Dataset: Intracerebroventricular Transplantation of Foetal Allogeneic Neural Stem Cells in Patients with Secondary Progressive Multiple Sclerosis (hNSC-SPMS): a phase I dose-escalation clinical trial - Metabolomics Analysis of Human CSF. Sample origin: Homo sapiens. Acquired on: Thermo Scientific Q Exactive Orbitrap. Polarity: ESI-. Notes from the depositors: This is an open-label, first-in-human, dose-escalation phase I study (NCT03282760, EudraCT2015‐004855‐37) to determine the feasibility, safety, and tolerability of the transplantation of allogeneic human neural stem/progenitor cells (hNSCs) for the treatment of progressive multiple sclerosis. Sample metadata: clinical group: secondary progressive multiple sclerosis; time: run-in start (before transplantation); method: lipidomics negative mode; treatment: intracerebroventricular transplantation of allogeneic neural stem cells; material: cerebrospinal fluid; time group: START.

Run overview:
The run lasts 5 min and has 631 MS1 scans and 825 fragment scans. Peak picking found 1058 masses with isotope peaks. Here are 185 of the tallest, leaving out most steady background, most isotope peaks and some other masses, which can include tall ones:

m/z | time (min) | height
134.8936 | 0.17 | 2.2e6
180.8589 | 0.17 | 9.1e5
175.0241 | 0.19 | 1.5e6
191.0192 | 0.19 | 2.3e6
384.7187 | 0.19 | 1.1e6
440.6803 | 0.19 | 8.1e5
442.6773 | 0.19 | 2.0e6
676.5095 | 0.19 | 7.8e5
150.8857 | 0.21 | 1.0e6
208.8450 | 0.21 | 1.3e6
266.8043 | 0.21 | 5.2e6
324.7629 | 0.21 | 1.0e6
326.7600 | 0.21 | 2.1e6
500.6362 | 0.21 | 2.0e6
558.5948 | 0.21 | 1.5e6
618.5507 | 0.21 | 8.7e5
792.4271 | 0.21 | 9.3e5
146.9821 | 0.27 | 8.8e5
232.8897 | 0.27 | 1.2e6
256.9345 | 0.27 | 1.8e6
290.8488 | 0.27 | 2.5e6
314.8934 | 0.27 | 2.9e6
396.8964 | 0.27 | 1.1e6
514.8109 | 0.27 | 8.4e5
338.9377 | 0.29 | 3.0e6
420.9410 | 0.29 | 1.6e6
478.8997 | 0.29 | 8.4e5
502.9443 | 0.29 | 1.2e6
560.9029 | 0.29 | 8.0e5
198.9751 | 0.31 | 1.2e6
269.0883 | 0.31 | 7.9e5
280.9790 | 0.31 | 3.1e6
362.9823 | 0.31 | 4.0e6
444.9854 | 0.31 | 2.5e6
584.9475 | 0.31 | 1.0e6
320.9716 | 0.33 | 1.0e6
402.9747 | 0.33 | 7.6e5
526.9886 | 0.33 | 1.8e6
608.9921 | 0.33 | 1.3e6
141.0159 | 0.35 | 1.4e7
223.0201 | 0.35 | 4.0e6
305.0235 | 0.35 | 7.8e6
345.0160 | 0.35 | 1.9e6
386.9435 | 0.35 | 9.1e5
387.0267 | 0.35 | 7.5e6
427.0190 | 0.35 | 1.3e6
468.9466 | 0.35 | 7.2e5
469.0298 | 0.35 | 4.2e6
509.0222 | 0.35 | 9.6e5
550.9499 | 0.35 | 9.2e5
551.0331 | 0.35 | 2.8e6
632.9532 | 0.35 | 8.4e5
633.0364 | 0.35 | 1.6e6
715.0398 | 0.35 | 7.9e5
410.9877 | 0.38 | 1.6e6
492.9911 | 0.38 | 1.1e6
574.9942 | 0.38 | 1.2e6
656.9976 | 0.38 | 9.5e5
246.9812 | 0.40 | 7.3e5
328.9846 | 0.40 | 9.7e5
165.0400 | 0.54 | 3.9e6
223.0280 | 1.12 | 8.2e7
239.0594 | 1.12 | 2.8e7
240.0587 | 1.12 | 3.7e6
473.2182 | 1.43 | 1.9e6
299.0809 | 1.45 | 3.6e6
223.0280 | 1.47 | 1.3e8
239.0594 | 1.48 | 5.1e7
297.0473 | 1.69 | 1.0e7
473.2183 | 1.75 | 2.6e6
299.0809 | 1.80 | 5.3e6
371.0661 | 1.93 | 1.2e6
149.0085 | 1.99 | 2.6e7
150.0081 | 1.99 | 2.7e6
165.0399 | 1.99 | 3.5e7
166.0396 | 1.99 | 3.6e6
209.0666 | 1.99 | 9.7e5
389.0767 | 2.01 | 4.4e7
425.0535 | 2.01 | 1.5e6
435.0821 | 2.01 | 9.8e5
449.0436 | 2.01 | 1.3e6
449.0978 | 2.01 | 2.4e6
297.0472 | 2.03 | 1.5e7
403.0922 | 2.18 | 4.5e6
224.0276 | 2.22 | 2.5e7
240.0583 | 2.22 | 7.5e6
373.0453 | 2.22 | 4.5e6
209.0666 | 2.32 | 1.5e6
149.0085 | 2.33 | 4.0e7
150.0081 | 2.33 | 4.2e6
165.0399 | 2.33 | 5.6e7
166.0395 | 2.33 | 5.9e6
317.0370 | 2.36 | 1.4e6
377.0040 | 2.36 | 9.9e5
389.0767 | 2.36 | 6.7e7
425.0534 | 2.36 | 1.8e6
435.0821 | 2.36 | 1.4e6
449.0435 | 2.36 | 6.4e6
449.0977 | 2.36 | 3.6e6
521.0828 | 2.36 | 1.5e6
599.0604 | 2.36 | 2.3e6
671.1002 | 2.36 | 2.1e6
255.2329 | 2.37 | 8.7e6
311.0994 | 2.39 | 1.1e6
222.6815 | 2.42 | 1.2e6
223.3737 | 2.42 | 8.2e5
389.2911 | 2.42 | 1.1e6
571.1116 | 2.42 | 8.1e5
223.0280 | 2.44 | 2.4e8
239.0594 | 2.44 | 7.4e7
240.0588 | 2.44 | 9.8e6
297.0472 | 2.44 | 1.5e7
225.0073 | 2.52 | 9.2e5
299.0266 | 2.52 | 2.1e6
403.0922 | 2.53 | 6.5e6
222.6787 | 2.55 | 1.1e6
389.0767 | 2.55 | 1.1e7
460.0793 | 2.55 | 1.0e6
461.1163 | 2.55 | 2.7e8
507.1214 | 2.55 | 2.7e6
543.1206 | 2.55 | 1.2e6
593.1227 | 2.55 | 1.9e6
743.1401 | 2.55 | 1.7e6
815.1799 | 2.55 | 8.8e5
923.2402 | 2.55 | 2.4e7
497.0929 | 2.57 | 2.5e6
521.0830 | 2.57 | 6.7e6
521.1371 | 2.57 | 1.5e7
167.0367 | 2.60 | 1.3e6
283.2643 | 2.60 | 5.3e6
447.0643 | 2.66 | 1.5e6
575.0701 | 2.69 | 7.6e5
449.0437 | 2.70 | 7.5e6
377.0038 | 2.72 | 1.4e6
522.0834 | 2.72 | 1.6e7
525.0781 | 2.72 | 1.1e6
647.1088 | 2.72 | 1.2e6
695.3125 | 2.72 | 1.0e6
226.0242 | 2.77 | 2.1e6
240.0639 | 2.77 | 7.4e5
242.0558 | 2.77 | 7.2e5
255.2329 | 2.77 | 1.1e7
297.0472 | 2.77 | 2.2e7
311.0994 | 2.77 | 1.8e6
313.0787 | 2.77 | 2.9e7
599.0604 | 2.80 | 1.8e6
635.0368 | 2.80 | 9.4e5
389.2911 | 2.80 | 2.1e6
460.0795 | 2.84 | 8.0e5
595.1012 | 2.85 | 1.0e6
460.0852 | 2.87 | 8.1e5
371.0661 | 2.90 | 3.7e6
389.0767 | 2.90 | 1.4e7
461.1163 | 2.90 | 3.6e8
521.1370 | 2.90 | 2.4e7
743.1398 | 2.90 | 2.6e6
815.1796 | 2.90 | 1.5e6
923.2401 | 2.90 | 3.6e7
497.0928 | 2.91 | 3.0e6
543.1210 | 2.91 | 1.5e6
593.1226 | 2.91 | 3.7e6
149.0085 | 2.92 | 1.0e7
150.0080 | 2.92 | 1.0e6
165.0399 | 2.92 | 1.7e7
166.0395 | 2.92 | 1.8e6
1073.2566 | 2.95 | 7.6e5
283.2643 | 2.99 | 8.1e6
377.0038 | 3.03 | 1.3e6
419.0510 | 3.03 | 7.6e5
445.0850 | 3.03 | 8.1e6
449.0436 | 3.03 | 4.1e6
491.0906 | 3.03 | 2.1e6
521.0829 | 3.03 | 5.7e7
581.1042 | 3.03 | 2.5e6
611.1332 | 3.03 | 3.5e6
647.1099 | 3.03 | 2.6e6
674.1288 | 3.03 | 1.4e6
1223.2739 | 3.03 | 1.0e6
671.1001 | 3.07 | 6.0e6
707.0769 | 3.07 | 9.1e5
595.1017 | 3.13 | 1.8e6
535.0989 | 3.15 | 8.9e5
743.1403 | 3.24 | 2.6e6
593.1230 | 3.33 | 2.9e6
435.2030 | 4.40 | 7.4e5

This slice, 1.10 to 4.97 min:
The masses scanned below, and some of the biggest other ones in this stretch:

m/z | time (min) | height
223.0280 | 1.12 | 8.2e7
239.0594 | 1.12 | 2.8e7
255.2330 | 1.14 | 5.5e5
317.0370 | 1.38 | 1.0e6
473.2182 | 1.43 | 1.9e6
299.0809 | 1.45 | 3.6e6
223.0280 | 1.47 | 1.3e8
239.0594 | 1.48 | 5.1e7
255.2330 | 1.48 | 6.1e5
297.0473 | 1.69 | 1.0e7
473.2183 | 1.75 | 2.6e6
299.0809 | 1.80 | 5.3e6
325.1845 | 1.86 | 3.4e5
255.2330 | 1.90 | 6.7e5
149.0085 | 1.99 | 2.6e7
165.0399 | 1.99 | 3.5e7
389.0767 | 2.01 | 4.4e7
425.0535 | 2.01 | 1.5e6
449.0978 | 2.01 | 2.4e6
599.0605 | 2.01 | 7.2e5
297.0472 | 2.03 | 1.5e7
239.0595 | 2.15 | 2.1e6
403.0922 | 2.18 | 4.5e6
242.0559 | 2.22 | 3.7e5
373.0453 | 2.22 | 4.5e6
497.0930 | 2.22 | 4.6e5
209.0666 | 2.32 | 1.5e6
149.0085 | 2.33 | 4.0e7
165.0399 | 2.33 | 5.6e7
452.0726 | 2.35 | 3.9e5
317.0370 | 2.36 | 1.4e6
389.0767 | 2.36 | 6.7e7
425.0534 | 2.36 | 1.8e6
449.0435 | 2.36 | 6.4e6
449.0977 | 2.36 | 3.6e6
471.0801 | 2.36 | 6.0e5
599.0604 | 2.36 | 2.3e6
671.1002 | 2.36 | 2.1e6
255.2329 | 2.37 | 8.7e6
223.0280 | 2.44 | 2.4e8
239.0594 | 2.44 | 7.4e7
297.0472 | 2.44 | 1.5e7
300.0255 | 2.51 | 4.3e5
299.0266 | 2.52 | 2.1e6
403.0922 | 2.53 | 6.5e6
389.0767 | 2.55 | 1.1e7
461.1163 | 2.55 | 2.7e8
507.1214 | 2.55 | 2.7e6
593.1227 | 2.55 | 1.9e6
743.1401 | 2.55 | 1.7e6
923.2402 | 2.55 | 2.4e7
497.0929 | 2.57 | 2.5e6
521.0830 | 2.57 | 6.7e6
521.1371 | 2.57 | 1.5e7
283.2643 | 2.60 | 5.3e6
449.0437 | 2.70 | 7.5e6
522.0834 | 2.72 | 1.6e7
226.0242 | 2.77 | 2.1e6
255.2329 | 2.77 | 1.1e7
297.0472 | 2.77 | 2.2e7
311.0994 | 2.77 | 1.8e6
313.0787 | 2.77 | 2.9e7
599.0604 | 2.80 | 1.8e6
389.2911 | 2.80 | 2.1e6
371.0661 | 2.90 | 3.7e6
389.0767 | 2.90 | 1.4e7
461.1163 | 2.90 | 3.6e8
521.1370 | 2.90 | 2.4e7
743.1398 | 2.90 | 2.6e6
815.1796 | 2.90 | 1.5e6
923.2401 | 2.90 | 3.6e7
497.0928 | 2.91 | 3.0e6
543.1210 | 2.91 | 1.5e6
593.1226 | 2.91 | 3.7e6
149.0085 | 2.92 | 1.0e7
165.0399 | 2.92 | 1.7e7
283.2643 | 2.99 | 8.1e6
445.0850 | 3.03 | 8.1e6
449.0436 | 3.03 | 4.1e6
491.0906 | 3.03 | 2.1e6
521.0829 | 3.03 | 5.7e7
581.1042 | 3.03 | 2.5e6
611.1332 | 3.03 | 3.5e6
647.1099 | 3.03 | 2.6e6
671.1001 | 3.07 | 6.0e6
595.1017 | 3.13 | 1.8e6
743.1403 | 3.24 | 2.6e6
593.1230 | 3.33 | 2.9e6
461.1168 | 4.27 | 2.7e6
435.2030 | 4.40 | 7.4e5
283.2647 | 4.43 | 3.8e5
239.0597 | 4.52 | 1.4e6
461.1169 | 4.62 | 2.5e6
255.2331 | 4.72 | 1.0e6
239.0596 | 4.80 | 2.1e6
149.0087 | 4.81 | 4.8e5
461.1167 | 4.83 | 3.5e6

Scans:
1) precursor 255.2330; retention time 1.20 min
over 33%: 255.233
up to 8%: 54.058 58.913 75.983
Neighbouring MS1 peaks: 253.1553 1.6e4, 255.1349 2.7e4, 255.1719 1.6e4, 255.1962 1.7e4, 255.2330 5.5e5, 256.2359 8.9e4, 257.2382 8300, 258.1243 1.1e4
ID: Ion formula C16H31O2-; adduct and structure open.

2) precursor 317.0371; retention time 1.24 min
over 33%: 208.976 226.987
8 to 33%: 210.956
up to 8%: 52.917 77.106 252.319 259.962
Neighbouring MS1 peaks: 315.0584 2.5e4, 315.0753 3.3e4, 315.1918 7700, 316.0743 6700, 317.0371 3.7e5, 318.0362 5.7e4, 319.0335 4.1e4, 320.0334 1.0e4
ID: Reads as inorganic or metal-containing ion.

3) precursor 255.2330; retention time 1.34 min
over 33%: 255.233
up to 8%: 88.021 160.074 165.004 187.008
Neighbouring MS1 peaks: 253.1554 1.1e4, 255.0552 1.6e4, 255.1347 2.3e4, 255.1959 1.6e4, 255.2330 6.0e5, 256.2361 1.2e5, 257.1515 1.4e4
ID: Best ion formula, uncertain: C16H31O2-.

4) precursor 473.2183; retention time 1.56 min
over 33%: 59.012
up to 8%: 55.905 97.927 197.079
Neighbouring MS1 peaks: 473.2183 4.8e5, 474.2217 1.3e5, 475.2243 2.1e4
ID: Best ion formula, uncertain: C26H33O8-. A better scan would help confirm this.

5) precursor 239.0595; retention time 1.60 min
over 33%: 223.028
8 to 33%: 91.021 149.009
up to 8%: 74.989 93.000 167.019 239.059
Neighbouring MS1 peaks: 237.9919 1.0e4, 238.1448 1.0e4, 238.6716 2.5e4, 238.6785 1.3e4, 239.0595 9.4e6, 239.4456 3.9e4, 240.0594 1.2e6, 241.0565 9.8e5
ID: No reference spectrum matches. Ranked ion formulas (unconfirmed): C11H12ClN2O2- 0.49.

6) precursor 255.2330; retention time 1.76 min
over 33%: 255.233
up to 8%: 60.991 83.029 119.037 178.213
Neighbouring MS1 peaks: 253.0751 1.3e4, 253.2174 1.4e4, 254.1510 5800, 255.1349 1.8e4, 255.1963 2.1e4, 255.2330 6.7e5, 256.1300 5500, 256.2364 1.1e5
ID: Ion formula C16H31O2-; adduct and structure open.

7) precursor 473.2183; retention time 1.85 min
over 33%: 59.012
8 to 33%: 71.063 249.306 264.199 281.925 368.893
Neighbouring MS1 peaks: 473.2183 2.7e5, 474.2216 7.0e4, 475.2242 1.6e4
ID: Best ion formula, uncertain: C26H33O8-.

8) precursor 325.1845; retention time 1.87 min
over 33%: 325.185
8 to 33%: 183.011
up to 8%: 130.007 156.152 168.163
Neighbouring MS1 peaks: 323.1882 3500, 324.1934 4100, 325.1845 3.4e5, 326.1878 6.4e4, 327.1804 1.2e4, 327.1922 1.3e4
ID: Best ion formula, uncertain: C18H29O3S-. A better scan would help confirm this.

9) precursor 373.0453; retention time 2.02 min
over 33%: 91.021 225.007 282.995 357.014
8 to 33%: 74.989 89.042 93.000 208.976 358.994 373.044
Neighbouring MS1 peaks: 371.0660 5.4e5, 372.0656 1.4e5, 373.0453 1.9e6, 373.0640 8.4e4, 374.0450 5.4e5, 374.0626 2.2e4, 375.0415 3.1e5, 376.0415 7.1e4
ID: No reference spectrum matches. Ranked ion formulas (unconfirmed): C12H13N4O8S- 0.17.

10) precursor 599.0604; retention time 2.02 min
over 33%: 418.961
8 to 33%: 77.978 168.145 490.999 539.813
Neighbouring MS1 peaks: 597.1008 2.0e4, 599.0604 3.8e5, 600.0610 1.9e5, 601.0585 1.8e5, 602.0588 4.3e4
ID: Reads as inorganic or metal-containing ion.

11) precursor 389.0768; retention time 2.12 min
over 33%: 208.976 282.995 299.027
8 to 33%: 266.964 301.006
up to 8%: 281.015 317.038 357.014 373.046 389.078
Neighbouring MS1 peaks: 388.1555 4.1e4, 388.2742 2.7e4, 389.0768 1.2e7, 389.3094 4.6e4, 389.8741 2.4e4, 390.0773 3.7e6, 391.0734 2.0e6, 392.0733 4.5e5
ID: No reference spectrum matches. Ranked ion formulas (unconfirmed): C13H17N4O8S- 0.42.

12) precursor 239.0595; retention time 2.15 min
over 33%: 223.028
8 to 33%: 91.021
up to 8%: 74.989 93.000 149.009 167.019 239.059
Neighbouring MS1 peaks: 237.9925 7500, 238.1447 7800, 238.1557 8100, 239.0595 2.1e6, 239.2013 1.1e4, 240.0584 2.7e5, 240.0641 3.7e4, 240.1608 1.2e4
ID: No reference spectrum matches. Ranked ion formulas (unconfirmed): C11H12ClN2O2- 0.17.

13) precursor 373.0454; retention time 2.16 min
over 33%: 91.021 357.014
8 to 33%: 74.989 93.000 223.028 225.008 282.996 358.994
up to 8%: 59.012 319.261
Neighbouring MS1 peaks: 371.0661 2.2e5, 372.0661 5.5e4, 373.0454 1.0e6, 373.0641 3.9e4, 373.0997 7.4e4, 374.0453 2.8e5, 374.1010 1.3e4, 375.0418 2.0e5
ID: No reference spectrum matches. Ranked ion formulas (unconfirmed): C12H13N4O8S- 0.36.

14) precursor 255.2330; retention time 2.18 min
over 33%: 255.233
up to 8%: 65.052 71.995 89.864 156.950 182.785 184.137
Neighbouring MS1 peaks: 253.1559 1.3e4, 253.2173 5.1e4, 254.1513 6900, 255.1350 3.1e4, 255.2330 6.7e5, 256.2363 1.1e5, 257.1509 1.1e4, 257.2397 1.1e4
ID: Best ion formula, uncertain: C16H31O2-.

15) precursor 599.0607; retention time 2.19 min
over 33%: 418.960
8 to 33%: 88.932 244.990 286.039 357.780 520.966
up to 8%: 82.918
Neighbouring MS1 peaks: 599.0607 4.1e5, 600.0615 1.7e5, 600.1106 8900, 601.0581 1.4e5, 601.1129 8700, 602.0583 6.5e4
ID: Reads as inorganic or metal-containing ion.

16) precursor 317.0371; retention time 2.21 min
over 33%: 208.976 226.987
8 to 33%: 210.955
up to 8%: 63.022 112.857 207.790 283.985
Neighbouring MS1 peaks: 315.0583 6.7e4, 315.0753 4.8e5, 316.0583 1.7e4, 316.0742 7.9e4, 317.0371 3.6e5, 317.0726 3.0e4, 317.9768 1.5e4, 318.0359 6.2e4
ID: Reads as inorganic or metal-containing ion.

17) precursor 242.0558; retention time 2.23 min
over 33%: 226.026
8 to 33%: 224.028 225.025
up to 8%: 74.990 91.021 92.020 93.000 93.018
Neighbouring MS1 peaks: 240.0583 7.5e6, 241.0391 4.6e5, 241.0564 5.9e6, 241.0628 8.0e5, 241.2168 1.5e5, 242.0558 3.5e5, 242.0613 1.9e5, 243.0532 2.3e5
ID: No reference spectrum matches. Ranked ion formulas (unconfirmed): C12H8N3O3- 0.12.

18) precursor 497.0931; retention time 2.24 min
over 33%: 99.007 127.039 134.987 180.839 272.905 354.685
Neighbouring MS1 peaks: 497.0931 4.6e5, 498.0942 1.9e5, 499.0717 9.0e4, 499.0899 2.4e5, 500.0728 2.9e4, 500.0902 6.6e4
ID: Reads as inorganic or metal-containing ion.

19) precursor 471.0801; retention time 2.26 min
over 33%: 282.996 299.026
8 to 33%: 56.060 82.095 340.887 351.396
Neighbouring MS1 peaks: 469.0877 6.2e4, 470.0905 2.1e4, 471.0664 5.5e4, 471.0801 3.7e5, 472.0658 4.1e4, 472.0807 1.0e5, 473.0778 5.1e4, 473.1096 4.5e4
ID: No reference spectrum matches. Ranked ion formulas (unconfirmed): C19H19O14- 0.36.

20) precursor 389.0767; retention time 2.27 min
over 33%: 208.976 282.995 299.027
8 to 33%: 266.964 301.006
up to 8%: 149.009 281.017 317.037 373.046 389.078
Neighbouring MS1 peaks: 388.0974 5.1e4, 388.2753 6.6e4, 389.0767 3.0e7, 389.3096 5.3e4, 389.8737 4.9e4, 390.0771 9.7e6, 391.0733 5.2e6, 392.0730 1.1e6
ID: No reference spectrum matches. Ranked ion formulas (unconfirmed): C13H17N4O8S- 0.40.

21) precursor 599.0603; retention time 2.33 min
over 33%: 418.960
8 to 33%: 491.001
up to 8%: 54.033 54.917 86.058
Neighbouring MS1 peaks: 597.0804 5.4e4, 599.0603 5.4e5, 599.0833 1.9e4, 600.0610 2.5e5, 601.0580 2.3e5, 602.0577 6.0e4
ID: Reads as inorganic or metal-containing ion.

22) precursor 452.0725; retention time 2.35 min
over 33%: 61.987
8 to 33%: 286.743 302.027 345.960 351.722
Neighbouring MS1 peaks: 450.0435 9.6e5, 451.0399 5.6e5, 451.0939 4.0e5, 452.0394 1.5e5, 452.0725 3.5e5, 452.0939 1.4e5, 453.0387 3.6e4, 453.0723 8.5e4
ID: Reads as inorganic or metal-containing ion.

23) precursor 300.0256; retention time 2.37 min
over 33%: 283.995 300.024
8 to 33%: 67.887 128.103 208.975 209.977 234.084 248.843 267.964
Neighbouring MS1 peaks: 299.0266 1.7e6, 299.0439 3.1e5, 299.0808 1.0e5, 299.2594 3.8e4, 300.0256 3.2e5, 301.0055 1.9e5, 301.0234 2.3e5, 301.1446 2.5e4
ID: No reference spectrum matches. Ranked ion formulas (unconfirmed): C16H11ClNOS- 0.19.

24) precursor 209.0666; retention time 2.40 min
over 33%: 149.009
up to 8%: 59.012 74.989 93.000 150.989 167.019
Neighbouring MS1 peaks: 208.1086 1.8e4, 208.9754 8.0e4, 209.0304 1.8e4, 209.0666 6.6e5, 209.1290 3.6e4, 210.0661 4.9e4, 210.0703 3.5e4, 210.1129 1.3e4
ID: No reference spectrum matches. Ranked ion formulas (unconfirmed): C6H8F3N4O- 0.69. Top candidate: [M-H]- of C6H9F3N4O.

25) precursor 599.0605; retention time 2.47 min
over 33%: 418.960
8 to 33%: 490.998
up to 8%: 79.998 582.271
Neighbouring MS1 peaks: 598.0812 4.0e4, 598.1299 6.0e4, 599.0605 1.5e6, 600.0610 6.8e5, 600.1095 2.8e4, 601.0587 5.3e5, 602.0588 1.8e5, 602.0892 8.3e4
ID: Reads as inorganic or metal-containing ion.

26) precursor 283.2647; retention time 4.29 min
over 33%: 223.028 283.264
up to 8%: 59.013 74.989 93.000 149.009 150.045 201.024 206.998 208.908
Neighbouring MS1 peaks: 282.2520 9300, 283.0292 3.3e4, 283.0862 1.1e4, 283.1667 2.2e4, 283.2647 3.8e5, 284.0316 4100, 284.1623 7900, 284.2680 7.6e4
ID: Best ion formula, uncertain: C18H35O2-. Much of the strong signal is not assigned to this ion.

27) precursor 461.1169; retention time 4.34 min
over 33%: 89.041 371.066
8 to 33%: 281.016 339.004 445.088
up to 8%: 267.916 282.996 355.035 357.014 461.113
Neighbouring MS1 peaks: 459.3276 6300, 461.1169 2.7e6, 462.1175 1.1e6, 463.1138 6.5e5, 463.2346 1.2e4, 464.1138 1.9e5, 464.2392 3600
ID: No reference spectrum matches. Ranked ion formulas (unconfirmed): C25H19ClFN4O2- 0.16.

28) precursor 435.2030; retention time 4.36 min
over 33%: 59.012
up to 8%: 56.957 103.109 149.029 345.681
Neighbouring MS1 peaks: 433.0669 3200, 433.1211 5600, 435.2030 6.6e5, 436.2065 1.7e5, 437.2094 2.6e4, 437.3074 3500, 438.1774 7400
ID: Best ion formula, uncertain: C23H31O8-.

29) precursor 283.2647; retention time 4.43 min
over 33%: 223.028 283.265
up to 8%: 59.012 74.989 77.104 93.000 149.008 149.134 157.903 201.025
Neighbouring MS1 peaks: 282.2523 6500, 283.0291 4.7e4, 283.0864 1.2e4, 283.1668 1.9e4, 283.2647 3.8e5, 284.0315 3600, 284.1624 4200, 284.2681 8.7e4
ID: Best ion formula, uncertain: C18H35O2-. Much of the strong signal is not assigned to this ion.

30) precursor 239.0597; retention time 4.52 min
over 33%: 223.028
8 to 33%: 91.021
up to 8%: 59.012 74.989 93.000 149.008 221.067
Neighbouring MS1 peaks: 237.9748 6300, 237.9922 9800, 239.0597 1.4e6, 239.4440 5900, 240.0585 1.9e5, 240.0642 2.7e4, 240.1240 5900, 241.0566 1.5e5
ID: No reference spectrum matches. Ranked ion formulas (unconfirmed): C8H15O6S- 0.22; C11H12ClN2O2- 0.14.

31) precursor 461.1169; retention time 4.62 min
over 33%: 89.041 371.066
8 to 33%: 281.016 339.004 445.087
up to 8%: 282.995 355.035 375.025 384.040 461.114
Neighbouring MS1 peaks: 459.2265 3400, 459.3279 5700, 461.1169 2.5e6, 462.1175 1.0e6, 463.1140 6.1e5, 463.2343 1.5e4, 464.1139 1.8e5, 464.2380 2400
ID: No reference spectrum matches. Formula: undetermined.

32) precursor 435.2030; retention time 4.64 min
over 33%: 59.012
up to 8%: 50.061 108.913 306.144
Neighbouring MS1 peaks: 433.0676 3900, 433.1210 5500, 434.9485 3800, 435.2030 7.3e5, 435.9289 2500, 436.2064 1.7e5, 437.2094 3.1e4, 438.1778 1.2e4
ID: Best ion formula, uncertain: C23H31O8-. A better scan would help confirm this.

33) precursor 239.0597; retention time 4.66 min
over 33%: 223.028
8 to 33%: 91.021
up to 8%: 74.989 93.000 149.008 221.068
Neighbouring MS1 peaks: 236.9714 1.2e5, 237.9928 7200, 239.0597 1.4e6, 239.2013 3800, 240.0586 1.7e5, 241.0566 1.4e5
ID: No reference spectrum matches. Ranked ion formulas (unconfirmed): C8H15O6S- 0.24; C11H12ClN2O2- 0.19.

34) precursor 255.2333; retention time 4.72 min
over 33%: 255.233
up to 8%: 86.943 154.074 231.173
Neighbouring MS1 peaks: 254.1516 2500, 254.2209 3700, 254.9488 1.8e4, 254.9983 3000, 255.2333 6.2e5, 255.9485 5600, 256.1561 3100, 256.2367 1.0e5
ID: Best ion formula, uncertain: C16H31O2-.

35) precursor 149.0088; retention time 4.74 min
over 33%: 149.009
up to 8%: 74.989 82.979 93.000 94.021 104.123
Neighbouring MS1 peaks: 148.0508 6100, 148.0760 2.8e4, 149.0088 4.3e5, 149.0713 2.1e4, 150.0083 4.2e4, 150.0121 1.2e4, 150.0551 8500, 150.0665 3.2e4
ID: Best ion formula, uncertain: C4H5O6-.

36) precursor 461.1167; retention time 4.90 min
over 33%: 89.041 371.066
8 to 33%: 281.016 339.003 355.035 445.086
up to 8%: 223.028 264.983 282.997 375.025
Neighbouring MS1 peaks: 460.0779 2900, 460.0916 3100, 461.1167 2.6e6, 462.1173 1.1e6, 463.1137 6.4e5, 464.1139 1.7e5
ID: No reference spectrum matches. Ranked ion formulas (unconfirmed): C25H19ClFN4O2- 0.15.

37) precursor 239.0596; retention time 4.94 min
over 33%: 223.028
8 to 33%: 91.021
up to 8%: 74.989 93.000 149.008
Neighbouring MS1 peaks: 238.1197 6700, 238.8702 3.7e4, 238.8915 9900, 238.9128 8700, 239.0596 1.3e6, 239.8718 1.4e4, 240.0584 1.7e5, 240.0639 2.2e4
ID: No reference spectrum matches. Ranked ion formulas (unconfirmed): C11H12ClN2O2- 0.45.

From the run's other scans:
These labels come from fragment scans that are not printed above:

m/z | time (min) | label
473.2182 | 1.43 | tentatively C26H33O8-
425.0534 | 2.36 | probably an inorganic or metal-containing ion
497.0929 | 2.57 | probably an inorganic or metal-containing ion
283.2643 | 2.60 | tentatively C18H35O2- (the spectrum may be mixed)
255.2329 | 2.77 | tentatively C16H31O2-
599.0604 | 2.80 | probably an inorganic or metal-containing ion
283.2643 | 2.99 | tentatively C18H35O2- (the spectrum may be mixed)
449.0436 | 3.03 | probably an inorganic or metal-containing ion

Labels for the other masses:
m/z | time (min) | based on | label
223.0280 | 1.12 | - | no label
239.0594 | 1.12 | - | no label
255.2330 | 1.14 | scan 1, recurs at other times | probably C16H31O2- (perhaps background, or a peak's tail)
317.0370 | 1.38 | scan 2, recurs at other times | probably an inorganic or metal-containing ion (perhaps background, or a peak's tail)
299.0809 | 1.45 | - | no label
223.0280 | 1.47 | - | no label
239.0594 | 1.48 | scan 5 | no label
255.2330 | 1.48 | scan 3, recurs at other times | tentatively C16H31O2- (perhaps background, or a peak's tail)
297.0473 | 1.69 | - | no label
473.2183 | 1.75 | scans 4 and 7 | tentatively C26H33O8-
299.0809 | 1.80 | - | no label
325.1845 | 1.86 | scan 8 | tentatively C18H29O3S-
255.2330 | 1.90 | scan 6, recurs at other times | probably C16H31O2- (perhaps background, or a peak's tail)
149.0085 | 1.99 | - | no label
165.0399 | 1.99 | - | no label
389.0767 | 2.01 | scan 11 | no label
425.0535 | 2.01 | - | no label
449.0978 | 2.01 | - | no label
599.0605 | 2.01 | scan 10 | probably an inorganic or metal-containing ion
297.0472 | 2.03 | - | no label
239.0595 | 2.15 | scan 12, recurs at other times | no label (perhaps background, or a peak's tail)
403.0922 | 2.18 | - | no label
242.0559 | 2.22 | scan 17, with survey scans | probably an isotope peak of 240.0583
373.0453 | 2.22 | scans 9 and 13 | no label
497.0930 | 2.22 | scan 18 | probably an inorganic or metal-containing ion
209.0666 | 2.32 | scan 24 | no label
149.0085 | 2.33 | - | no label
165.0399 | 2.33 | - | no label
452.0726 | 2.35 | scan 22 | probably an inorganic or metal-containing ion
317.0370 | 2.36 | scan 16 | probably an inorganic or metal-containing ion
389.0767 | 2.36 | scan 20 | no label
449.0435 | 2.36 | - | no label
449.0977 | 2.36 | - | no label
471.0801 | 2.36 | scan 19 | no label
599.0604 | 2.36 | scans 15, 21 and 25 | probably an inorganic or metal-containing ion
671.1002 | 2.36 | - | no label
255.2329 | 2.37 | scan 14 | tentatively C16H31O2-
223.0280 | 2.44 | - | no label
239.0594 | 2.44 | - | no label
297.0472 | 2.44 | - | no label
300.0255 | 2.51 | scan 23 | no label
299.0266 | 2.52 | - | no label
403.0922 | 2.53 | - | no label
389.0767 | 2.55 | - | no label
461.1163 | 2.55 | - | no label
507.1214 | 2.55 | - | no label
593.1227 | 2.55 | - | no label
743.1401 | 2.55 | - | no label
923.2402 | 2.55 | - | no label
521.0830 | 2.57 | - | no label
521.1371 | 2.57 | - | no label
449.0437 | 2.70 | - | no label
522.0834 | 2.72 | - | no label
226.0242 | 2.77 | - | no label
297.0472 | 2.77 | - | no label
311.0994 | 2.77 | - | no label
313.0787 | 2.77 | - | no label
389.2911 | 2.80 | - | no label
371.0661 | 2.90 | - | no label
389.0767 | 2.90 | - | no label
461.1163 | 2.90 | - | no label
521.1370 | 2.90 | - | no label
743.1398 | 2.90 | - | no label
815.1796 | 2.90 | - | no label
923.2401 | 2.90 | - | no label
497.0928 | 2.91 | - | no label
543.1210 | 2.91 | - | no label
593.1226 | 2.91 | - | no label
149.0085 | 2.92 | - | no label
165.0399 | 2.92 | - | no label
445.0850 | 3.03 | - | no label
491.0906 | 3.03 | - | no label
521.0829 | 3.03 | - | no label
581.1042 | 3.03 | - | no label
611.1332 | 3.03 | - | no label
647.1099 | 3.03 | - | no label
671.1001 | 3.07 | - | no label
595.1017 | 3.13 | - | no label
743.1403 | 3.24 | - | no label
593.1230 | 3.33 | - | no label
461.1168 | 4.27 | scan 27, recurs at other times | no label (perhaps background, or a peak's tail)
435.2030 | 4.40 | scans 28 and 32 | tentatively C23H31O8-
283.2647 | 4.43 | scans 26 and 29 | tentatively C18H35O2- (the spectrum may be mixed)
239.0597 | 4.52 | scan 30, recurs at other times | no label (perhaps background, or a peak's tail)
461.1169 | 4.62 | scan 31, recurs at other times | no label (perhaps background, or a peak's tail)
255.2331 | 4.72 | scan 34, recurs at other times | tentatively C16H31O2- (perhaps background, or a peak's tail)
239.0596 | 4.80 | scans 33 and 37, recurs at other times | no label (perhaps background, or a peak's tail)
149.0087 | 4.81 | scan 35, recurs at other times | tentatively C4H5O6- (perhaps background, or a peak's tail)
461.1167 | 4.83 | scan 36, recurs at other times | no label (perhaps background, or a peak's tail)